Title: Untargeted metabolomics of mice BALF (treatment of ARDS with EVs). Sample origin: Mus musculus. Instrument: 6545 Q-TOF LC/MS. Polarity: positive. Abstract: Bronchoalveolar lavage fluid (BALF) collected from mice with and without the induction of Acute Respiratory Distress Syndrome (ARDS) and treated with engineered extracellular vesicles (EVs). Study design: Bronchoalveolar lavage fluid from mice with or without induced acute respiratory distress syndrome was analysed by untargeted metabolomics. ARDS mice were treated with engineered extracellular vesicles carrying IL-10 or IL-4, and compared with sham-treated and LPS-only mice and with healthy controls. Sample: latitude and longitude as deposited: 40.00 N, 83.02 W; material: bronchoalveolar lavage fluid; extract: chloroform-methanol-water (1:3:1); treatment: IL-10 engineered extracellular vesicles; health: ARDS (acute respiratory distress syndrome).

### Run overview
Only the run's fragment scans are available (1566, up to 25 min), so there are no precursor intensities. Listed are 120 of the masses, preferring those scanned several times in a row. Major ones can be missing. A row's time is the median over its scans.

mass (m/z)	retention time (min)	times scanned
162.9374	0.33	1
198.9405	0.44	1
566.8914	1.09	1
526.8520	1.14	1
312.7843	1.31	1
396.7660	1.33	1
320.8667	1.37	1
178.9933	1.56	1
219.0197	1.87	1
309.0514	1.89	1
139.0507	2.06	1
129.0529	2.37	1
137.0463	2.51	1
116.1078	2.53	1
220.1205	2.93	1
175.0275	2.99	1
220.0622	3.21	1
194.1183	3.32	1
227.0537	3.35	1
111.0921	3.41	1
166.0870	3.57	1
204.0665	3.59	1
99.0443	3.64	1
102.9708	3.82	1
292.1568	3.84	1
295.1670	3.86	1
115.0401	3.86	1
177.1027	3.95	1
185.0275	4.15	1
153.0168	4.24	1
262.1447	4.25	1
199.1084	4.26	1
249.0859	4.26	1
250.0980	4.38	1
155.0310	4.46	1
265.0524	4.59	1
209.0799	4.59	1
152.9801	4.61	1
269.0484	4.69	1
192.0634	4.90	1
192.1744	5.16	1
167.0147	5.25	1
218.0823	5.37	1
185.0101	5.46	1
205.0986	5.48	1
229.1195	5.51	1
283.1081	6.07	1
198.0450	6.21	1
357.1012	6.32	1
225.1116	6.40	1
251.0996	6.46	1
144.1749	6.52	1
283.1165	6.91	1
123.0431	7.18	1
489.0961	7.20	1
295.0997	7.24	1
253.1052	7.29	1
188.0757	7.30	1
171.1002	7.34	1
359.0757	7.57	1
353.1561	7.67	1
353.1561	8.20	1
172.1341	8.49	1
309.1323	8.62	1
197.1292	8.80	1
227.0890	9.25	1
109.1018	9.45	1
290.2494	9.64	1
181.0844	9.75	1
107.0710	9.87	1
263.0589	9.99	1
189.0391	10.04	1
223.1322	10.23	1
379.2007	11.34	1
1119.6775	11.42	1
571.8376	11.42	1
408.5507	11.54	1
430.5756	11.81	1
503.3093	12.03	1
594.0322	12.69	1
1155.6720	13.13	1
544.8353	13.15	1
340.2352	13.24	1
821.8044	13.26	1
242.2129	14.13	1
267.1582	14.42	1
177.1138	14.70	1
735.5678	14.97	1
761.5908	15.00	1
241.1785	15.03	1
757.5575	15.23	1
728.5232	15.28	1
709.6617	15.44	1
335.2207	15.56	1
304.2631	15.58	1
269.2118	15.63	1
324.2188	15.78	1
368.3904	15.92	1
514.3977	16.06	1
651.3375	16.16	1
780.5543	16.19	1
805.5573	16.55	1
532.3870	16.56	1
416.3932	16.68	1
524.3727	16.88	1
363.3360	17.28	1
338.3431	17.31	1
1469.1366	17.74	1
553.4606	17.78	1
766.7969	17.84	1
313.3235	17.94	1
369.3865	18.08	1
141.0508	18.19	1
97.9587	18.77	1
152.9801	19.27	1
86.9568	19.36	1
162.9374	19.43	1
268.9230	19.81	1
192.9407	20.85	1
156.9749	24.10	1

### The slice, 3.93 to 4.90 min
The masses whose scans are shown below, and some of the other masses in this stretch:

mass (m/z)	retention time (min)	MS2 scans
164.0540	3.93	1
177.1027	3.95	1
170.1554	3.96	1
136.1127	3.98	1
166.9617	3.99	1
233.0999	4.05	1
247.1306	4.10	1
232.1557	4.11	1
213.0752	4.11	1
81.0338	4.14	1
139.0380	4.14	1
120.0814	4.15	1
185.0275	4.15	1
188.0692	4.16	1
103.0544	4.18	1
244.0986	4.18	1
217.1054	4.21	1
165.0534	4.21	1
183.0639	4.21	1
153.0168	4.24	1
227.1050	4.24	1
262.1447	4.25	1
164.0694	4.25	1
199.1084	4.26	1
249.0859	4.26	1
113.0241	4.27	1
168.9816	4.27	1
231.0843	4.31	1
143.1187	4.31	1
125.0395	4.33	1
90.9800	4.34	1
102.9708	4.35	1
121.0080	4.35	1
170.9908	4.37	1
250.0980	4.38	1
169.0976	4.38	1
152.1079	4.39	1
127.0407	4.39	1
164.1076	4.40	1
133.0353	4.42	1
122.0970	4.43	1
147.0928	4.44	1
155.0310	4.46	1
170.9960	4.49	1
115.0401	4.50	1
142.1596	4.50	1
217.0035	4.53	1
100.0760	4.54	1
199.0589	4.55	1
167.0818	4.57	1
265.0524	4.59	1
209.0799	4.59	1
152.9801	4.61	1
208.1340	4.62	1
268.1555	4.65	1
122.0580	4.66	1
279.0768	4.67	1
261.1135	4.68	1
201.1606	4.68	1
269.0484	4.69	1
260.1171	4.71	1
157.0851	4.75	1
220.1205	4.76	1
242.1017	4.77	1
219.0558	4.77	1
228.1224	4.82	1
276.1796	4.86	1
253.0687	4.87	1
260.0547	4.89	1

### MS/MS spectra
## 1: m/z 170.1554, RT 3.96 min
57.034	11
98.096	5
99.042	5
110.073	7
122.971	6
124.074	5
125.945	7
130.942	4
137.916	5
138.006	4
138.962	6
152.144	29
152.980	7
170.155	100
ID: C10H20NO+; most likely C10H19NO as [M+H]+. No structure assigned.

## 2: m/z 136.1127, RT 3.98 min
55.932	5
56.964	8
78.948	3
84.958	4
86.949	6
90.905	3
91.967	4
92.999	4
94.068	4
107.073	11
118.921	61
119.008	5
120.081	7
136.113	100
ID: Ion formula probably C9H14N+.

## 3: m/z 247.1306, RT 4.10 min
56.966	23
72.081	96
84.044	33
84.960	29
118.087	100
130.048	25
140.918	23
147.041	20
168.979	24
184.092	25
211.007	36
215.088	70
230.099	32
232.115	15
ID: C10H19N2O5+; most likely C10H18N2O5 as [M+H]+. No structure assigned.

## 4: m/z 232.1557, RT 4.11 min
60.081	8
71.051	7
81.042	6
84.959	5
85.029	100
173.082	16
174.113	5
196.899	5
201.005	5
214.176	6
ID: Lipid: CAR 4:0 (C11H21NO4, [M+H]+).
Annotated peaks:
- 174.113: C8H16NO3+ (C3H6O lost)
- 173.082: C8H13O4+ (C3H9N lost)
- 85.029: C4H5O2+
- 60.081: C3H10N+

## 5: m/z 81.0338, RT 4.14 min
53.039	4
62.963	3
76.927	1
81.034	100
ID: C5H5O+; most likely C5H4O as [M+H]+. No structure assigned.
Annotated peaks:
- 81.034: precursor
- 53.039: C4H5+ (CO lost)
Structure candidates for C5H4O [M+H]+, most likely first:
- cyclobutadienecarbaldehyde, O=CC1=CC=C1, p=0.12
- something else, p=0.88

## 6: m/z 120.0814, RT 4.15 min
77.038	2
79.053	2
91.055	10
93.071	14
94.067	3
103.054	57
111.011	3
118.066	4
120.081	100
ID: Composition C8H10N+; not identified further.
Annotated peaks:
- 120.081: precursor
- 103.054: C8H7+ (NH3 lost)
- 93.071: C7H9+ (HCN lost)
- 91.055: C7H7+ (CH3N lost)
- 79.053: C6H7+ (C2H3N lost)
- 77.038: C6H5+ (C2H5N lost)

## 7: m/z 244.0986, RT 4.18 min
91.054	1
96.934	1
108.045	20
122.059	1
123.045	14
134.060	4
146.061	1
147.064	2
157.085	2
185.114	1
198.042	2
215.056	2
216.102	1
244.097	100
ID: C14H14NO3+; most likely C14H13NO3 as [M+H]+. No structure assigned.
Annotated peaks:
- 244.097: precursor
- 216.102: C13H14NO2+ (CO lost)
- 146.061: C9H8NO+ (C5H6O2 lost)
- 134.060: C8H8NO+
- 123.045: C7H7O2+
- 122.059: C7H8NO+
- 108.045: C6H6NO+
- 91.054: C7H7+

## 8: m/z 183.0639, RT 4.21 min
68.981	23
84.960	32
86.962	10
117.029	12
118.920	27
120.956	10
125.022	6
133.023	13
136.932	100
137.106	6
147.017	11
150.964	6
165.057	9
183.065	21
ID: Likely inorganic or metal-containing ion.

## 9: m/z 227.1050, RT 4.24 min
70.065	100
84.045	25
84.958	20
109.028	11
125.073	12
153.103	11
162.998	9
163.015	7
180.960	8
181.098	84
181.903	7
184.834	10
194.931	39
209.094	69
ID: Tentatively Cyclo(Pro-Glu), O=C(O)CCC1NC(=O)C2CCCN2C1=O or a related isomer (C10H14N2O4, [M+H]+). Class: Carboxylic acids and derivatives.
Annotated peaks:
- 209.094: C10H13N2O3+ (H2O lost)
- 181.098: C9H13N2O2+ (CH2O2 lost)
- 153.103: C8H13N2O+ (C2H2O3 lost)
- 109.028: C6H5O2+
- 84.045: C4H6NO+
- 70.065: C4H8N+

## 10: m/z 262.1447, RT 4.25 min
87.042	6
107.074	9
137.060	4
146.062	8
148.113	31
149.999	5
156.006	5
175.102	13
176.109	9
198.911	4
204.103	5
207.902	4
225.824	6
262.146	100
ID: C15H20NO3+; most likely C15H19NO3 as [M+H]+. No structure assigned.

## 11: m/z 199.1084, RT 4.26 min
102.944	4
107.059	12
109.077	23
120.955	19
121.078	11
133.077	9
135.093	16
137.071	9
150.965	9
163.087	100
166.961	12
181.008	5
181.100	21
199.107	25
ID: C9H15N2O3+; most likely C9H14N2O3 as [M+H]+. No structure assigned.
Annotated peaks:
- 199.107: precursor
- 163.087: C9H11N2O+ (2 H2O lost)
- 137.071: C7H9N2O+ (C2H6O2 lost)
- 135.093: C8H11N2+ (CH2O2 + H2O lost)
- 133.077: C8H9N2+
- 109.077: C6H9N2+ (C3H6O3 lost)
- 107.059: C6H7N2+ (C3H8O3 lost)

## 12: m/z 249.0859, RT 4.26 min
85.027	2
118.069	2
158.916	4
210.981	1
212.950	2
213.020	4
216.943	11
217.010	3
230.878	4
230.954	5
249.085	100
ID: Appears at about the same time as scan 9, and the two masses fit one molecule, C10H14N2O4, as [M+H]+ there and [M+Na]+ here. That would make the ion C10H14N2NaO4+.

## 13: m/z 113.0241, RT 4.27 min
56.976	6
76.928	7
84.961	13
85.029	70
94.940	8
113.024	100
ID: C5H5O3+; most likely C5H4O3 as [M+H]+. No structure assigned.
Annotated peaks:
- 113.024: precursor
- 85.029: C4H5O2+ (CO lost)
Structure candidates for C5H4O3 [M+H]+, most likely first:
- 5-methylfuran-2,3-dione, CC1=CC(=O)C(=O)O1, p=0.06
- 5-hydroxyfuran-2-carbaldehyde, O=Cc1ccc(O)o1, p=0.05
- 2-hydroxyfuran-3-carbaldehyde, O=Cc1ccoc1O, p=0.05
- something else, p=0.84

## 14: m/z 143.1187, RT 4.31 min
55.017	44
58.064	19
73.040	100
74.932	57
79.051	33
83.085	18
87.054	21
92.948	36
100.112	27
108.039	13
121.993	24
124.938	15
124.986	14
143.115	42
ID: Ion formula probably C7H15N2O+.

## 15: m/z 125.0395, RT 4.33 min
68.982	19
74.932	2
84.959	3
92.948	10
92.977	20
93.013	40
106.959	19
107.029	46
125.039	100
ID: Likely aluminium adduct ion: AlC2H10O4+.

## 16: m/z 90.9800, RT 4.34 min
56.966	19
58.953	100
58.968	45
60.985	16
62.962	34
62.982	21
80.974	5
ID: Likely inorganic or metal-containing ion.

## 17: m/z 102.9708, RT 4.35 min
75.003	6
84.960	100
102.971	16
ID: Likely inorganic or metal-containing ion.

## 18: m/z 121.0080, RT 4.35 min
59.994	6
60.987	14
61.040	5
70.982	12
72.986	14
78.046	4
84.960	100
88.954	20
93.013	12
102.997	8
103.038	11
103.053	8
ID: Likely inorganic or metal-containing ion.

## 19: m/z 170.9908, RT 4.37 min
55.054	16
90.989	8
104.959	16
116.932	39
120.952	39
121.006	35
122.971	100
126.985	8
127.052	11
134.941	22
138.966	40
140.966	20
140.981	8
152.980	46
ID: Likely inorganic or metal-containing ion.

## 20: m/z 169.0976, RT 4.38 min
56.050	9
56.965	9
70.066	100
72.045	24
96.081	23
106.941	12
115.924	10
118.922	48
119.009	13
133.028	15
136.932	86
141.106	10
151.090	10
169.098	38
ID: C8H13N2O2+; most likely C8H12N2O2 as [M+H]+. No structure assigned.

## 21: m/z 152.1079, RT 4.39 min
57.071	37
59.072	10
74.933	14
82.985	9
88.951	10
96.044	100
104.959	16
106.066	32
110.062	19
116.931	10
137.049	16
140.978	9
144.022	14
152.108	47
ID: C9H14NO+; most likely C9H13NO as [M+H]+. No structure assigned.
Annotated peaks:
- 152.108: precursor
- 106.066: C7H8N+ (C2H6O lost)
- 96.044: C5H6NO+ (C4H8 lost)
- 57.071: C4H9+ (C5H5NO lost)
Structure candidates, most likely first:
- 1-(furan-2-yl)-N-isobutylmethanimine, CC(C)CN=Cc1ccco1 as [M+H]+, p=0.28
- 1-tert-butylpyridin-1-ium-3-ol, CC(C)(C)[n+]1cccc(O)c1 as [M]+, p=0.05
- 1-butylpyridin-1-ium-3-ol, CCCC[n+]1cccc(O)c1 as [M]+, p=0.03
- something else, p=0.64

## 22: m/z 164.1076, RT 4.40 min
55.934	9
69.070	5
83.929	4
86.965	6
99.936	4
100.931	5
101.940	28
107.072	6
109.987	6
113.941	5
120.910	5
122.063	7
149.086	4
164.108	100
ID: Ion formula probably C10H14NO+.

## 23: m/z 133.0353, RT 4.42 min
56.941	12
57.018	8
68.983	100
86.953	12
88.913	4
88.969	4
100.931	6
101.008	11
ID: Likely magnesium adduct ion: MgC3H9O4+.

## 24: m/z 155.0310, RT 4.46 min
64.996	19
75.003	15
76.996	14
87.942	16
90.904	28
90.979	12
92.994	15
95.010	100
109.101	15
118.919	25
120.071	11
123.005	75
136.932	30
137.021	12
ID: Likely inorganic or metal-containing ion. This scan alone may not settle the call.

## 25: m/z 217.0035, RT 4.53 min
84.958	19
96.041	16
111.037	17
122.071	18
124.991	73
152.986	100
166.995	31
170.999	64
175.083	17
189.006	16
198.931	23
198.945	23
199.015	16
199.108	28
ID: Precursor loses CH2O2 + H2O to 152.986. Formula: undetermined. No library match.

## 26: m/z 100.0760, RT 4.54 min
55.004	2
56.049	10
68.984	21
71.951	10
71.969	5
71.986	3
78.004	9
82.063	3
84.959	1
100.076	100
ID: Ion formula probably C5H10NO+.

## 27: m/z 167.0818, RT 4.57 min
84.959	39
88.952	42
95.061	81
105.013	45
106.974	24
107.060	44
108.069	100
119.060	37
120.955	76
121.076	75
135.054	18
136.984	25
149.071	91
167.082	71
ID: C8H11N2O2+; most likely C8H10N2O2 as [M+H]+. No structure assigned.
Annotated peaks:
- 167.082: precursor
- 149.071: C8H9N2O+ (H2O lost)
- 121.076: C7H9N2+ (CH2O2 lost)
- 119.060: C7H7N2+ (CH4O2 lost)
- 107.060: C6H7N2+ (C2H4O2 lost)
- 95.061: C5H7N2+ (C3H4O2 lost)

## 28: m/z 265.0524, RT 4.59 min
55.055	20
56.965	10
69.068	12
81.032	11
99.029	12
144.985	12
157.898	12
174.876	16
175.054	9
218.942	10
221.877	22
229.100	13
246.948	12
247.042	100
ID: Precursor loses H2O to 247.042. Formula: undetermined. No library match.

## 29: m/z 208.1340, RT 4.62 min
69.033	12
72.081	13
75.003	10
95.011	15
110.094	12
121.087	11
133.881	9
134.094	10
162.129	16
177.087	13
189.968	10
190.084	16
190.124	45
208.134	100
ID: Composition C12H18NO2+; not identified further.

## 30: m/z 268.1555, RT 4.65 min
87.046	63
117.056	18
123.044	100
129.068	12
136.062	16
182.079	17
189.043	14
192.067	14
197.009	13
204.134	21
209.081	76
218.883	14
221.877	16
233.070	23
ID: C14H22NO4+; most likely C14H21NO4 as [M+H]+. No structure assigned.
Annotated peaks:
- 209.081: C11H13O4+ (C3H9N lost)
- 136.062: C4H10NO4+
- 123.044: C7H7O2+
- 117.056: C5H9O3+
- 87.046: C4H7O2+

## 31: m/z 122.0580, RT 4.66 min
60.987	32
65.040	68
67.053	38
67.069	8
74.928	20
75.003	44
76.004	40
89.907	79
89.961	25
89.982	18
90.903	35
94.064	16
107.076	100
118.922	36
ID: Ion formula probably C5H9NNaO+. Another ion of the same compound would help confirm this.

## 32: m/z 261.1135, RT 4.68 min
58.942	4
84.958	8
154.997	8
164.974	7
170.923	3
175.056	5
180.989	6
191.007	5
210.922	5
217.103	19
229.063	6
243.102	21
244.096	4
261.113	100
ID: Ion formula probably C15H17O4+.

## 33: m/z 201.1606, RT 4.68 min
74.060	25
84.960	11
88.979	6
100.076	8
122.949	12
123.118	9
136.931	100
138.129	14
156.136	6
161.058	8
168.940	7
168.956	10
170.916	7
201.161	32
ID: Ion formula probably C10H21N2O2+. This scan alone may not settle the call. Much of the strong signal is not assigned to this ion.

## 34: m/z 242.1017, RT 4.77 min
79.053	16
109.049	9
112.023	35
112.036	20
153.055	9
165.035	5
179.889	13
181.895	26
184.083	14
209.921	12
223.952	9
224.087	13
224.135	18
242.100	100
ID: Tentatively pantothenic acid, CC(C)(CO)C(O)C(=O)NCCC(=O)O or a related isomer (C9H17NO5, [M+Na]+).

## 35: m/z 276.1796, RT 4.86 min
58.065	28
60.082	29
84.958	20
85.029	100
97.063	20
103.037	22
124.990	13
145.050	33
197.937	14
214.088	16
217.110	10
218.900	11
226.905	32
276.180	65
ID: Composition C13H26NO5+; not identified further. This scan alone may not settle the call.

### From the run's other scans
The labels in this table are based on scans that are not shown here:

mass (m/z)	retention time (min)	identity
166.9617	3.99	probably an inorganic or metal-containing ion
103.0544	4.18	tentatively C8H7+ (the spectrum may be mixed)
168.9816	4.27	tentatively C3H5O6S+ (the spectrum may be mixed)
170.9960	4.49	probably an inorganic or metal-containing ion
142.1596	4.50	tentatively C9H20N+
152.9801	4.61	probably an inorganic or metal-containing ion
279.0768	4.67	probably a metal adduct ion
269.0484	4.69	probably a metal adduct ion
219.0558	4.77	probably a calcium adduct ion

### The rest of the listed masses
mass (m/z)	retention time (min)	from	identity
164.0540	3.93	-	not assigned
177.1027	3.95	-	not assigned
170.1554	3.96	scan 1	probably C10H19NO [M+H]+
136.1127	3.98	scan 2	tentatively C9H14N+
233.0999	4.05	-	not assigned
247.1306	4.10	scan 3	probably C10H18N2O5 [M+H]+
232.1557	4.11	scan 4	CAR 4:0, C11H21NO4 [M+H]+
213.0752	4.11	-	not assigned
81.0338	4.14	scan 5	probably C5H4O [M+H]+
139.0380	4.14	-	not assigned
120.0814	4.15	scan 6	C8H10N+
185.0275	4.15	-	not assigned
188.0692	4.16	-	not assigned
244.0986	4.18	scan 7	probably C14H13NO3 [M+H]+
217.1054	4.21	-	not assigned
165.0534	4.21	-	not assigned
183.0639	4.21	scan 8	probably an inorganic or metal-containing ion
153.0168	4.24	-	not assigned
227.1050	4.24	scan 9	tentatively Cyclo(Pro-Glu) or an isomer, C10H14N2O4 [M+H]+
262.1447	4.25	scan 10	probably C15H19NO3 [M+H]+
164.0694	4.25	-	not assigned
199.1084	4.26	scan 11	probably C9H14N2O3 [M+H]+
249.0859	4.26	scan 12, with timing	probably [M+Na]+ of the molecule that gives 227.1050 (tentatively Cyclo(Pro-Glu) or an isomer)
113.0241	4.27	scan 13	probably C5H4O3 [M+H]+
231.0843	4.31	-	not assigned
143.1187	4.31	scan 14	tentatively C7H15N2O+
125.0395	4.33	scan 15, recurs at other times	probably an aluminium adduct ion (perhaps background, or a peak's tail)
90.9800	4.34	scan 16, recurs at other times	probably an inorganic or metal-containing ion (perhaps background, or a peak's tail)
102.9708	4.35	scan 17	probably an inorganic or metal-containing ion
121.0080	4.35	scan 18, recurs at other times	probably an inorganic or metal-containing ion (perhaps background, or a peak's tail)
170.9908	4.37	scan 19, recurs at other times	probably an inorganic or metal-containing ion (perhaps background, or a peak's tail)
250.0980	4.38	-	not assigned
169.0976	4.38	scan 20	probably C8H12N2O2 [M+H]+
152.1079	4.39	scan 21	probably C9H13NO [M+H]+
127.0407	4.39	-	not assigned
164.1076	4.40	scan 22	tentatively C10H14NO+
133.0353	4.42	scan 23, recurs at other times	probably a magnesium adduct ion (perhaps background, or a peak's tail)
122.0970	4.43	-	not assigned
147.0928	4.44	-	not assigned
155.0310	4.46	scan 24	probably an inorganic or metal-containing ion
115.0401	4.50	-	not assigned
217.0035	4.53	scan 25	not assigned
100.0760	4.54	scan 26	tentatively C5H10NO+
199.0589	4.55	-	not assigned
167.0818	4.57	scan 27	probably C8H10N2O2 [M+H]+
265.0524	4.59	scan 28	not assigned
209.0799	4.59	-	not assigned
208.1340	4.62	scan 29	probably C12H18NO2+
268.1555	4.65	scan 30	probably C14H21NO4 [M+H]+
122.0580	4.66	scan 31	tentatively C5H9NNaO+
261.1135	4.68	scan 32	tentatively C15H17O4+
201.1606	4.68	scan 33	tentatively C10H21N2O2+ (the spectrum may be mixed)
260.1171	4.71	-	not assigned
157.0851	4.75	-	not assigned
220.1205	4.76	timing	probably [M+H]+ of the molecule that gives 242.1017 (tentatively pantothenic acid or an isomer)
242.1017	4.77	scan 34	tentatively pantothenic acid or an isomer, C9H17NO5 [M+Na]+
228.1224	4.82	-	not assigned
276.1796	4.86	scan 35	probably C13H26NO5+
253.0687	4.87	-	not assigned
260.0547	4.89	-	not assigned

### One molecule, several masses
- At 4.24 min, 2 masses probably come from one molecule, tentatively Cyclo(Pro-Glu) or an isomer (C10H14N2O4): 227.1050 [M+H]+ and 249.0859 [M+Na]+.
- At 4.77 min, 2 masses probably come from one molecule, tentatively pantothenic acid or an isomer (C9H17NO5): 242.1017 [M+Na]+ and 220.1205 [M+H]+.